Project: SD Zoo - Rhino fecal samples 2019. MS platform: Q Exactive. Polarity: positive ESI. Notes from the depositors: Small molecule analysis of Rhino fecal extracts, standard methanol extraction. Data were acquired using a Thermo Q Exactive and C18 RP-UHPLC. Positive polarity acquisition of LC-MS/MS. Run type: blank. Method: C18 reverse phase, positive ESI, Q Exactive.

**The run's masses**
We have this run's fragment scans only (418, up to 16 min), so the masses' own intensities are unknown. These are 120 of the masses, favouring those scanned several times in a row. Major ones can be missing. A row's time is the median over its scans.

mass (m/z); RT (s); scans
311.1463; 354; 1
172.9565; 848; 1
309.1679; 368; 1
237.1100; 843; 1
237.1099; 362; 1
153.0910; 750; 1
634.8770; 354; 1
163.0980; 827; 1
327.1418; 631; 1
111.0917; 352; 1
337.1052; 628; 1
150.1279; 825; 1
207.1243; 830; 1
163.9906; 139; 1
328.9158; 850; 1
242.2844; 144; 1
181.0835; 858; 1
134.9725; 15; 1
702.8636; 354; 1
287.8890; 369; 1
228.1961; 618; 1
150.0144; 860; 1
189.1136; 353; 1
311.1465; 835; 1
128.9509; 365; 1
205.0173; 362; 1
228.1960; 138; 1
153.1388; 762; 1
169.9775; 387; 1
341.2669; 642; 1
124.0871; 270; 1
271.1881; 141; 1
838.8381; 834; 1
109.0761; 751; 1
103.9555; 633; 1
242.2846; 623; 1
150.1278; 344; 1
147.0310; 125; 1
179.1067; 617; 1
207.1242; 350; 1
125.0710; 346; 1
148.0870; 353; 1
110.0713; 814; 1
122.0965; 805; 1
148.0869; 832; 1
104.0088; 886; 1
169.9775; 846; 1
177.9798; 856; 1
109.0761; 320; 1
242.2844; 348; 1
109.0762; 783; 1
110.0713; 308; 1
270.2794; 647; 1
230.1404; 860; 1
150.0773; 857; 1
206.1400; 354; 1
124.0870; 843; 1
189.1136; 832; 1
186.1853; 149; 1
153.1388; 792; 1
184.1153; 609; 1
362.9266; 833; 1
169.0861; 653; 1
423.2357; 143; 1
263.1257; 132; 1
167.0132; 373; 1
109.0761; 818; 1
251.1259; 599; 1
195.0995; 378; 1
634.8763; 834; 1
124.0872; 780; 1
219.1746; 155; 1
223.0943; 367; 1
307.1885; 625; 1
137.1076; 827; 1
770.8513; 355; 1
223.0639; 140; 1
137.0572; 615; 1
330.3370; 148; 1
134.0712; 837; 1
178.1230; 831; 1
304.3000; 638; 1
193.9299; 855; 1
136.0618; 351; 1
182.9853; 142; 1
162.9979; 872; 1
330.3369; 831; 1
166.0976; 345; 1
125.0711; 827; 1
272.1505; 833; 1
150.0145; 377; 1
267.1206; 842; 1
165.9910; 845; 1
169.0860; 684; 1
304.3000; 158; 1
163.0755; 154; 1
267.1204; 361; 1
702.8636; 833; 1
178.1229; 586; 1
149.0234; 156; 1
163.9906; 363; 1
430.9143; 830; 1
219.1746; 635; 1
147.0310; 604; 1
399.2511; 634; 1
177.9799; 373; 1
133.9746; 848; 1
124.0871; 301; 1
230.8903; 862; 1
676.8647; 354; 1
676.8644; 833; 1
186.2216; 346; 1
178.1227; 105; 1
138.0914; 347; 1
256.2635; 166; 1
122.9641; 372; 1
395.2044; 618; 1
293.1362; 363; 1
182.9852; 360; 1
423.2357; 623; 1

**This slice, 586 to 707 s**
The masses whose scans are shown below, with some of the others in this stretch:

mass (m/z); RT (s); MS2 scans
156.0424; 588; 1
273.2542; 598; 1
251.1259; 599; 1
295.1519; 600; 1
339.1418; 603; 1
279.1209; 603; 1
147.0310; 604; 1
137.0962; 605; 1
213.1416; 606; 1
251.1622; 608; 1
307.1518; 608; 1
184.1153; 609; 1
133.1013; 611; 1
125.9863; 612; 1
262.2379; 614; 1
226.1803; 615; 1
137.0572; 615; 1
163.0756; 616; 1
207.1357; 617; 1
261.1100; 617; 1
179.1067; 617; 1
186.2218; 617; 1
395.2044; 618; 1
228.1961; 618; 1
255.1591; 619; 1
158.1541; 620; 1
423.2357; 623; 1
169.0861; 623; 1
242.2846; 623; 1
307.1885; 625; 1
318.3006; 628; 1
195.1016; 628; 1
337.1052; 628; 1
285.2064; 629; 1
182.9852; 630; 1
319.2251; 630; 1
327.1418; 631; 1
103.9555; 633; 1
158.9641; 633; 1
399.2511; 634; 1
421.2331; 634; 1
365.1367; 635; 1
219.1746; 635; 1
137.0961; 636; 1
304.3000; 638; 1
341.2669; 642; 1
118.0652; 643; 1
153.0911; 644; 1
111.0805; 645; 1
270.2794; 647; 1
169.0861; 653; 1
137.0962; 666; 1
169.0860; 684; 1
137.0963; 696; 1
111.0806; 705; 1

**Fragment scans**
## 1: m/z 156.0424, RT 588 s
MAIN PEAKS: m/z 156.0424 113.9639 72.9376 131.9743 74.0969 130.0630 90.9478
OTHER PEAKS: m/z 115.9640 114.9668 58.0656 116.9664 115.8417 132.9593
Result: Low-mass fragments fit 58.0656 C3H8N+. No confident formula. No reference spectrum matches.

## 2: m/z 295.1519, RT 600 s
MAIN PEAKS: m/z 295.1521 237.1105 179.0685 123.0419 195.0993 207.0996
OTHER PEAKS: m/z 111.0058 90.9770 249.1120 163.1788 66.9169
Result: C14H24NaO5+; most likely C14H24O5 as [M+Na]+. No structure assigned. (p = 0.80).
Peak assignments:
- m/z 295.1521 C14H24NaO5+ (precursor)
- m/z 237.1105 C11H18NaO4+ (loss of C3H6O)
- m/z 207.0996 C10H16NaO3+ (loss of C4H8O2)
- m/z 195.0993 C9H16NaO3+
- m/z 179.0685 C8H12NaO3+
- m/z 123.0419 C5H8NaO2+
- m/z 111.0058 C3H4NaO3+
Possible structures for C14H24O5 [M+Na]+ (probability):
- CC(CC1COC(C)(C)O1)C1OC(C)(C)OC1C=O 0.05
- CC=CC1OC(C)(C)OC1C(O)C1COC(C)(C)O1 0.05
- none of these 0.90

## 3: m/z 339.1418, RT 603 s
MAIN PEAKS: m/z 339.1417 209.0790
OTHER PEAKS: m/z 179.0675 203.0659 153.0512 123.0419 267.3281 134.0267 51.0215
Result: Tentative composition C15H24NaO7+. (p = 0.51).
Peak assignments:
- m/z 339.1417 C15H24NaO7+ (precursor)
- m/z 209.0790 C9H14NaO4+
- m/z 179.0675 C8H12NaO3+
- m/z 123.0419 C5H8NaO2+

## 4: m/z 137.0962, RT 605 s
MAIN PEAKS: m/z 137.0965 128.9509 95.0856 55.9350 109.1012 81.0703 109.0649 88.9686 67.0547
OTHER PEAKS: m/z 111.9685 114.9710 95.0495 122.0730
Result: Ion formula C9H13O+; adduct and structure open. (p = 1.00).
Peak assignments:
- m/z 137.0965 C9H13O+ (precursor)
- m/z 122.0730 C8H10O+•
- m/z 109.1012 C8H13+ (loss of CO)
- m/z 109.0649 C7H9O+ (loss of C2H4)
- m/z 95.0856 C7H11+ (loss of C2H2O)
- m/z 95.0495 C6H7O+ (loss of C3H6)
- m/z 81.0703 C6H9+ (loss of C3H4O)
- m/z 67.0547 C5H7+ (loss of C4H6O)

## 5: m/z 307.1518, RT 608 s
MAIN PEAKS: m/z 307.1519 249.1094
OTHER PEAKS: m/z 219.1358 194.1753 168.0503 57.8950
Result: C15H24NaO5+; most likely C15H24O5 as [M+Na]+. No structure assigned. (p = 0.72).
Peak assignments:
- m/z 307.1519 C15H24NaO5+ (precursor)
- m/z 249.1094 C12H18NaO4+ (loss of C3H6O)
- m/z 219.1358 C12H20NaO2+ (loss of C3H4O3)

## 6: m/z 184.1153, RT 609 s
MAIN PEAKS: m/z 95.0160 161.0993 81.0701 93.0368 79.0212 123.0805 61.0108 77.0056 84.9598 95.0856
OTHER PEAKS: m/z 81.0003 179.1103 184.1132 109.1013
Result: Low-mass fragments fit 109.1013 C8H13+, 95.0856 C7H11+, 81.0701 C6H9+. No confident formula. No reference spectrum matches.

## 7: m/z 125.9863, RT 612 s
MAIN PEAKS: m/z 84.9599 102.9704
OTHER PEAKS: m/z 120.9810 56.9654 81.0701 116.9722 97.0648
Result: Likely calcium adduct ion: CaC3H4NO2+. (p = 0.65)

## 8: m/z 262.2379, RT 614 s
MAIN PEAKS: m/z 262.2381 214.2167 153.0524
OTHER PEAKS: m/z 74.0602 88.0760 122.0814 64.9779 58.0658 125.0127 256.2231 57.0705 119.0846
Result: [M+H]+ of C14H31NO3; a weak lead is N,N-bis(2-hydroxyethyl)decan-1-amine oxide, CCCCCCCCCC[N+]([O-])(CCO)CCO or something close to it. (p = 0.61).
Peak assignments:
- m/z 262.2381 C14H32NO3+ (precursor)
- m/z 214.2167 C13H28NO+ (loss of CH4O2)
- m/z 122.0814 C4H12NO3+
- m/z 88.0760 C4H10NO+
- m/z 74.0602 C3H8NO+
- m/z 58.0658 C3H8N+
- m/z 57.0705 C4H9+

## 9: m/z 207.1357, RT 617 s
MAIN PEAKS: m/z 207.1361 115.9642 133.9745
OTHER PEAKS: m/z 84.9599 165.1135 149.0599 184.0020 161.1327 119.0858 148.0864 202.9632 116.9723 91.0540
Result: No confident formula. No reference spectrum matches.

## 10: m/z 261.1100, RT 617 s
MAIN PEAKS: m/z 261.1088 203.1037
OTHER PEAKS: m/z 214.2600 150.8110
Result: Ion formula C13H18NaO4+; adduct and structure open.

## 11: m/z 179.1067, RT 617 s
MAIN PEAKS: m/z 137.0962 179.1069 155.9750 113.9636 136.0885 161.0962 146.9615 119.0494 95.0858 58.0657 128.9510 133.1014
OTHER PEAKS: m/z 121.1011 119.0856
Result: C11H15O2+; most likely C11H14O2 as [M+H]+. No structure assigned. (p = 0.84).
Peak assignments:
- m/z 179.1069 C11H15O2+ (precursor)
- m/z 161.0962 C11H13O+ (loss of H2O)
- m/z 137.0962 C9H13O+ (loss of C2H2O)
- m/z 136.0885 C9H12O+•
- m/z 133.1014 C10H13+ (loss of CH2O2)
- m/z 121.1011 C9H13+ (loss of C2H2O2)
- m/z 119.0856 C9H11+ (loss of C2H4O2)
- m/z 119.0494 C8H7O+ (loss of C3H8O)
- m/z 95.0858 C7H11+ (loss of C4H4O2)

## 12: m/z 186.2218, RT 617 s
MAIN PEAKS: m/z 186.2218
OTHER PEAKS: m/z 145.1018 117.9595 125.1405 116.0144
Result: Tentative composition C12H28N+.

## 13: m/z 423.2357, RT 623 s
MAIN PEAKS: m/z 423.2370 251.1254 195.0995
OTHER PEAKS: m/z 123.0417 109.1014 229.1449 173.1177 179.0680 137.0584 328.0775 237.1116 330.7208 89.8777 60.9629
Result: Tentative composition C21H36NaO7+.
Peak assignments:
- m/z 423.2370 C21H36NaO7+ (precursor)
- m/z 251.1254 C12H20NaO4+
- m/z 237.1116 C13H17O4+
- m/z 195.0995 C9H16NaO3+
- m/z 179.0680 C8H12NaO3+
- m/z 173.1177 C9H17O3+
- m/z 137.0584 C6H10NaO2+
- m/z 123.0417 C5H8NaO2+
- m/z 109.1014 C8H13+

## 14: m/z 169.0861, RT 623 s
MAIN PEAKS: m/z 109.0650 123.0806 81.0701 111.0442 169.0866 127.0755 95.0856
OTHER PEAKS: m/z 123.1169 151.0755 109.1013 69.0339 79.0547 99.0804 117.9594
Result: C9H13O3+; most likely C9H12O3 as [M+H]+. No structure assigned. (p = 0.87).
Peak assignments:
- m/z 169.0866 C9H13O3+ (precursor)
- m/z 151.0755 C9H11O2+ (loss of H2O)
- m/z 127.0755 C7H11O2+ (loss of C2H2O)
- m/z 123.0806 C8H11O+ (loss of CH2O2)
- m/z 111.0442 C6H7O2+ (loss of C3H6O)
- m/z 109.0650 C7H9O+ (loss of C2H4O2)
- m/z 99.0804 C6H11O+ (loss of C3H2O2)
- m/z 95.0856 C7H11+ (loss of C2H2O3)
- m/z 81.0701 C6H9+ (loss of C3H4O3)
- m/z 79.0547 C6H7+ (loss of C3H6O3)
- m/z 69.0339 C4H5O+
Possible structures for C9H12O3 [M+H]+ (probability):
- 3-methyl-2-(3-oxobutyl)-2H-furan-5-one, CC(=O)CCC1OC(=O)C=C1C 0.18
- 3,5-dimethyl-5-(2-oxopropyl)furan-2-one, CC(=O)CC1(C)C=C(C)C(=O)O1 0.14
- CC(=O)CCC1=C(C)COC1=O (in silico) 0.07
- CC(=O)CC1OC(=O)C(C)=C1C (in silico) 0.03
- none of these 0.58

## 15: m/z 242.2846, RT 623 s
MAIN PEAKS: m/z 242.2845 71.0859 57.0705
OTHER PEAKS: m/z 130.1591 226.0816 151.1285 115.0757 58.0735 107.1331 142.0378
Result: Ion formula C16H36N+; adduct and structure open. (p = 1.00). Likely class: Organonitrogen compounds.
Peak assignments:
- m/z 242.2845 C16H36N+ (precursor)
- m/z 130.1591 C8H20N+
- m/z 71.0859 C5H11+
- m/z 57.0705 C4H9+

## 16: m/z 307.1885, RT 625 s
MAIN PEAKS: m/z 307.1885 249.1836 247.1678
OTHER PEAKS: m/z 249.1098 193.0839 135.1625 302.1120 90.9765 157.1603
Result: Tentative composition C16H28NaO4+. (p = 0.68).
Peak assignments:
- m/z 307.1885 C16H28NaO4+ (precursor)
- m/z 249.1836 C14H26NaO2+ (loss of C2H2O2)
- m/z 249.1098 C12H18NaO4+ (loss of C4H10)
- m/z 247.1678 C14H24NaO2+ (loss of C2H4O2)
- m/z 193.0839 C9H14NaO3+

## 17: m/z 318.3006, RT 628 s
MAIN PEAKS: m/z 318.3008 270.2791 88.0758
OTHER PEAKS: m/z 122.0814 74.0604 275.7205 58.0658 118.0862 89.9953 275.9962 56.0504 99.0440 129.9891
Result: [M+H]+ of C18H39NO3; a weak lead is N,N-bis(2-hydroxyethyl)tetradecan-1-amine oxide, CCCCCCCCCCCCCC[N+]([O-])(CCO)CCO or something close to it. (p = 0.66).
Peak assignments:
- m/z 318.3008 C18H40NO3+ (precursor)
- m/z 270.2791 C17H36NO+ (loss of CH4O2)
- m/z 122.0814 C4H12NO3+
- m/z 118.0862 C5H12NO2+
- m/z 99.0440 C5H7O2+
- m/z 88.0758 C4H10NO+
- m/z 74.0604 C3H8NO+
- m/z 58.0658 C3H8N+
- m/z 56.0504 C3H6N+

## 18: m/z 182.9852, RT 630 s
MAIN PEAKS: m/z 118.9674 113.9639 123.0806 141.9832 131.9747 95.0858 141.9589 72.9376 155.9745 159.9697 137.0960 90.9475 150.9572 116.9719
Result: Likely inorganic or metal-containing ion. (p = 0.80)

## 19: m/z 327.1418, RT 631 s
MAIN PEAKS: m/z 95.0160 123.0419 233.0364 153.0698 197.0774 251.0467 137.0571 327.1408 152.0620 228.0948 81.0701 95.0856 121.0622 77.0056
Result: Tentative composition C14H24NaO7+. This spectrum alone may not be enough to confirm it.

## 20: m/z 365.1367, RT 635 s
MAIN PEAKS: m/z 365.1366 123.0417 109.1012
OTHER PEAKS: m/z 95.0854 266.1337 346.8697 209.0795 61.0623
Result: Tentative composition C20H22NaO5+. (p = 0.52).
Peak assignments:
- m/z 365.1366 C20H22NaO5+ (precursor)
- m/z 209.0795 C9H14NaO4+
- m/z 123.0417 C5H8NaO2+
- m/z 109.1012 C8H13+
- m/z 95.0854 C7H11+
Possible structures for C20H22O5 [M+Na]+ (probability):
- Phaseollidin, CC(C)(O)CCc1c(O)ccc2c1OC1c3ccc(O)cc3OCC21 0.20
- none of these 0.80

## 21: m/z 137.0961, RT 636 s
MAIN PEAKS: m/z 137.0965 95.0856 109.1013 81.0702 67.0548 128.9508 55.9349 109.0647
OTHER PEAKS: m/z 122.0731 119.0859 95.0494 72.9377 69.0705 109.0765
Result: Ion formula C9H13O+; adduct and structure open. (p = 1.00).
Peak assignments:
- m/z 137.0965 C9H13O+ (precursor)
- m/z 122.0731 C8H10O+•
- m/z 119.0859 C9H11+ (loss of H2O)
- m/z 109.1013 C8H13+ (loss of CO)
- m/z 109.0647 C7H9O+ (loss of C2H4)
- m/z 95.0856 C7H11+ (loss of C2H2O)
- m/z 95.0494 C6H7O+ (loss of C3H6)
- m/z 81.0702 C6H9+ (loss of C3H4O)
- m/z 69.0705 C5H9+ (loss of C4H4O)
- m/z 67.0548 C5H7+ (loss of C4H6O)

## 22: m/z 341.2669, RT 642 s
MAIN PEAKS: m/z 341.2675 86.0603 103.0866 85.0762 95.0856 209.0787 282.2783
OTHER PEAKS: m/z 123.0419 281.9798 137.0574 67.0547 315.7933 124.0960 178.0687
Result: Low-mass fragments fit 103.0866 C4H11N2O+, 95.0856 C7H11+, 86.0603 C4H8NO+, 85.0762 C4H9N2+, 67.0547 C5H7+. No confident formula. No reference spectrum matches.

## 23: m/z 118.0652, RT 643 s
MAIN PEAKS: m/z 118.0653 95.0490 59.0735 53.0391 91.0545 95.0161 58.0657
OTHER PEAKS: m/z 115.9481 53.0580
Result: Ion formula C8H8N+; adduct and structure open.

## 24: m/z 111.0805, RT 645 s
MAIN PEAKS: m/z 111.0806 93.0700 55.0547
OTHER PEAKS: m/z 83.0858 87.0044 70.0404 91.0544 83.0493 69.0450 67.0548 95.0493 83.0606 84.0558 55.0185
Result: Formula only (level 4): ion C7H11O+; adduct uncertain.
Peak assignments:
- m/z 111.0806 C7H11O+ (precursor)
- m/z 95.0493 C6H7O+ (loss of CH4)
- m/z 93.0700 C7H9+ (loss of H2O)
- m/z 83.0858 C6H11+ (loss of CO)
- m/z 83.0493 C5H7O+ (loss of C2H4)
- m/z 67.0548 C5H7+ (loss of C2H4O)
- m/z 55.0547 C4H7+ (loss of C3H4O)
- m/z 55.0185 C3H3O+ (loss of C4H8)

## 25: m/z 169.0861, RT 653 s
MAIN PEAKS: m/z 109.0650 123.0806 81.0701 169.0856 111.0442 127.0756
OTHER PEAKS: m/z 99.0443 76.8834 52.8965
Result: C9H13O3+; most likely C9H12O3 as [M+H]+. No structure assigned. (p = 0.95).
Peak assignments:
- m/z 169.0856 C9H13O3+ (precursor)
- m/z 127.0756 C7H11O2+ (loss of C2H2O)
- m/z 123.0806 C8H11O+ (loss of CH2O2)
- m/z 111.0442 C6H7O2+ (loss of C3H6O)
- m/z 109.0650 C7H9O+ (loss of C2H4O2)
- m/z 99.0443 C5H7O2+ (loss of C4H6O)
- m/z 81.0701 C6H9+ (loss of C3H4O3)
Possible structures for C9H12O3 [M+H]+ (probability):
- 3-methyl-2-(3-oxobutyl)-2H-furan-5-one, CC(=O)CCC1OC(=O)C=C1C 0.23
- 3,5-dimethyl-5-(2-oxopropyl)furan-2-one, CC(=O)CC1(C)C=C(C)C(=O)O1 0.10
- CC(=O)CCC1=C(C)COC1=O (in silico) 0.05
- none of these 0.62

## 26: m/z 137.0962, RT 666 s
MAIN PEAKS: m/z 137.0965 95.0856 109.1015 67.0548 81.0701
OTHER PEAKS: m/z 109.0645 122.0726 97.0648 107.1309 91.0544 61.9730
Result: Ion formula C9H13O+; adduct and structure open. (p = 1.00).
Peak assignments:
- m/z 137.0965 C9H13O+ (precursor)
- m/z 122.0726 C8H10O+•
- m/z 109.1015 C8H13+ (loss of CO)
- m/z 109.0645 C7H9O+ (loss of C2H4)
- m/z 97.0648 C6H9O+ (loss of C3H4)
- m/z 95.0856 C7H11+ (loss of C2H2O)
- m/z 91.0544 C7H7+ (loss of C2H6O)
- m/z 81.0701 C6H9+ (loss of C3H4O)
- m/z 67.0548 C5H7+ (loss of C4H6O)

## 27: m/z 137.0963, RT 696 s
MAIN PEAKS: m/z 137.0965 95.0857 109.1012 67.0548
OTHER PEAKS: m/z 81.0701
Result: Ion formula C9H13O+; adduct and structure open. (p = 1.00).
Peak assignments:
- m/z 137.0965 C9H13O+ (precursor)
- m/z 109.1012 C8H13+ (loss of CO)
- m/z 95.0857 C7H11+ (loss of C2H2O)
- m/z 81.0701 C6H9+ (loss of C3H4O)
- m/z 67.0548 C5H7+ (loss of C4H6O)
Possible structures for C9H12O [M+H]+ (probability):
- 1-Phenyl-1-propanol, CCC(O)c1ccccc1 0.23
- 4-Isopropylphenol, CC(C)c1ccc(O)cc1 0.03
- 4-ethylbenzyl alcohol, CCc1ccc(CO)cc1 0.03
- none of these 0.71

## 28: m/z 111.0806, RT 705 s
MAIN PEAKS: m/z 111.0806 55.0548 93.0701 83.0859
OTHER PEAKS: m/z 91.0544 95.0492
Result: C7H11O+; most likely C7H10O as [M+H]+. No structure assigned. (p = 0.82).
Peak assignments:
- m/z 111.0806 C7H11O+ (precursor)
- m/z 95.0492 C6H7O+ (loss of CH4)
- m/z 93.0701 C7H9+ (loss of H2O)
- m/z 83.0859 C6H11+ (loss of CO)
- m/z 55.0548 C4H7+ (loss of C3H4O)
Possible structures for C7H10O [M+H]+ (probability):
- 4-methyl-2-methylidenecyclopentan-1-one, C=C1CC(C)CC1=O 0.15
- 2-methyl-3-propylidenecyclopropan-1-one, CCC=C1C(=O)C1C 0.08
- 1-(1,2-dimethylcycloprop-2-en-1-yl)ethanone, CC(=O)C1(C)C=C1C 0.07
- none of these 0.70

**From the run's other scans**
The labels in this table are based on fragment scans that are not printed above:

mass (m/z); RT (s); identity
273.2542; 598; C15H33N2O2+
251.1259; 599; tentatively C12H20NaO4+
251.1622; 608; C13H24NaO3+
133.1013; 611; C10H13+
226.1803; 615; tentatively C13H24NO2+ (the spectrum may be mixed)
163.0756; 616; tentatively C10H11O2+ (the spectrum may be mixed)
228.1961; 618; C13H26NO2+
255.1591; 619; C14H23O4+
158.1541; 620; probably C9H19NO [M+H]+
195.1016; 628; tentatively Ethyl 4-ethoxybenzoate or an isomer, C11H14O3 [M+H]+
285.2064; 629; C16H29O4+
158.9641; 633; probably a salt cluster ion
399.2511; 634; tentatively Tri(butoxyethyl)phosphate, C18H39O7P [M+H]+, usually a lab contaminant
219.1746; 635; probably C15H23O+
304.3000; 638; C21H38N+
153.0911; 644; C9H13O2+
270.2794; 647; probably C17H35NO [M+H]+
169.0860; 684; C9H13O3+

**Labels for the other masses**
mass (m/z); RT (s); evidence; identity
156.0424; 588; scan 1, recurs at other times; unknown (perhaps background, or a peak's tail)
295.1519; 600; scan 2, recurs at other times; probably C14H24O5 [M+Na]+ (perhaps background, or a peak's tail)
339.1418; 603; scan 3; tentatively C15H24NaO7+
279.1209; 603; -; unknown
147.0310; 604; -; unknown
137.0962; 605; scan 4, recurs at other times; C9H13O+ (perhaps background, or a peak's tail)
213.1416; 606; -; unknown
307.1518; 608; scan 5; probably C15H24O5 [M+Na]+
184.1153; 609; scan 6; unknown
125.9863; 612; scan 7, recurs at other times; probably a calcium adduct ion (perhaps background, or a peak's tail)
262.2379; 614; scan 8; tentatively N,N-bis(2-hydroxyethyl)decan-1-amine oxide or an isomer, C14H31NO3 [M+H]+, usually a lab contaminant
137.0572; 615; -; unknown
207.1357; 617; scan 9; unknown
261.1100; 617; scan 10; probably C13H18NaO4+
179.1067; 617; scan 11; probably C11H14O2 [M+H]+
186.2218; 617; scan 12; tentatively C12H28N+
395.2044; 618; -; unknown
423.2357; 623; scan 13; tentatively C21H36NaO7+
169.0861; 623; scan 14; probably C9H12O3 [M+H]+
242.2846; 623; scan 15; C16H36N+
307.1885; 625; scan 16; tentatively C16H28NaO4+
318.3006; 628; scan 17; tentatively N,N-bis(2-hydroxyethyl)tetradecan-1-amine oxide or an isomer, C18H39NO3 [M+H]+, usually a lab contaminant
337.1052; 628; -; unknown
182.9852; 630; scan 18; probably an inorganic or metal-containing ion
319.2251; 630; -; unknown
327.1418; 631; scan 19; tentatively C14H24NaO7+
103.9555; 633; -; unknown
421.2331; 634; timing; probably [M+Na]+ of the molecule that gives 399.2511 (tentatively Tri(butoxyethyl)phosphate), usually a lab contaminant
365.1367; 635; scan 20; tentatively C20H22NaO5+
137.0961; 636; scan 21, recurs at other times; C9H13O+ (perhaps background, or a peak's tail)
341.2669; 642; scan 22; unknown
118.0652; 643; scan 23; probably C8H8N+
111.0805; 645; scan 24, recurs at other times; C7H11O+ (perhaps background, or a peak's tail)
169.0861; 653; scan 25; probably C9H12O3 [M+H]+
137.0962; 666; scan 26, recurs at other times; C9H13O+ (perhaps background, or a peak's tail)
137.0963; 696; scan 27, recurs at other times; C9H13O+ (perhaps background, or a peak's tail)
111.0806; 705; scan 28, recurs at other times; probably C7H10O [M+H]+ (perhaps background, or a peak's tail)

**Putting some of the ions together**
- At 634 s, 2 masses probably come from one molecule, tentatively Tri(butoxyethyl)phosphate (C18H39O7P), usually a lab contaminant: 399.2511 [M+H]+ and 421.2331 [M+Na]+.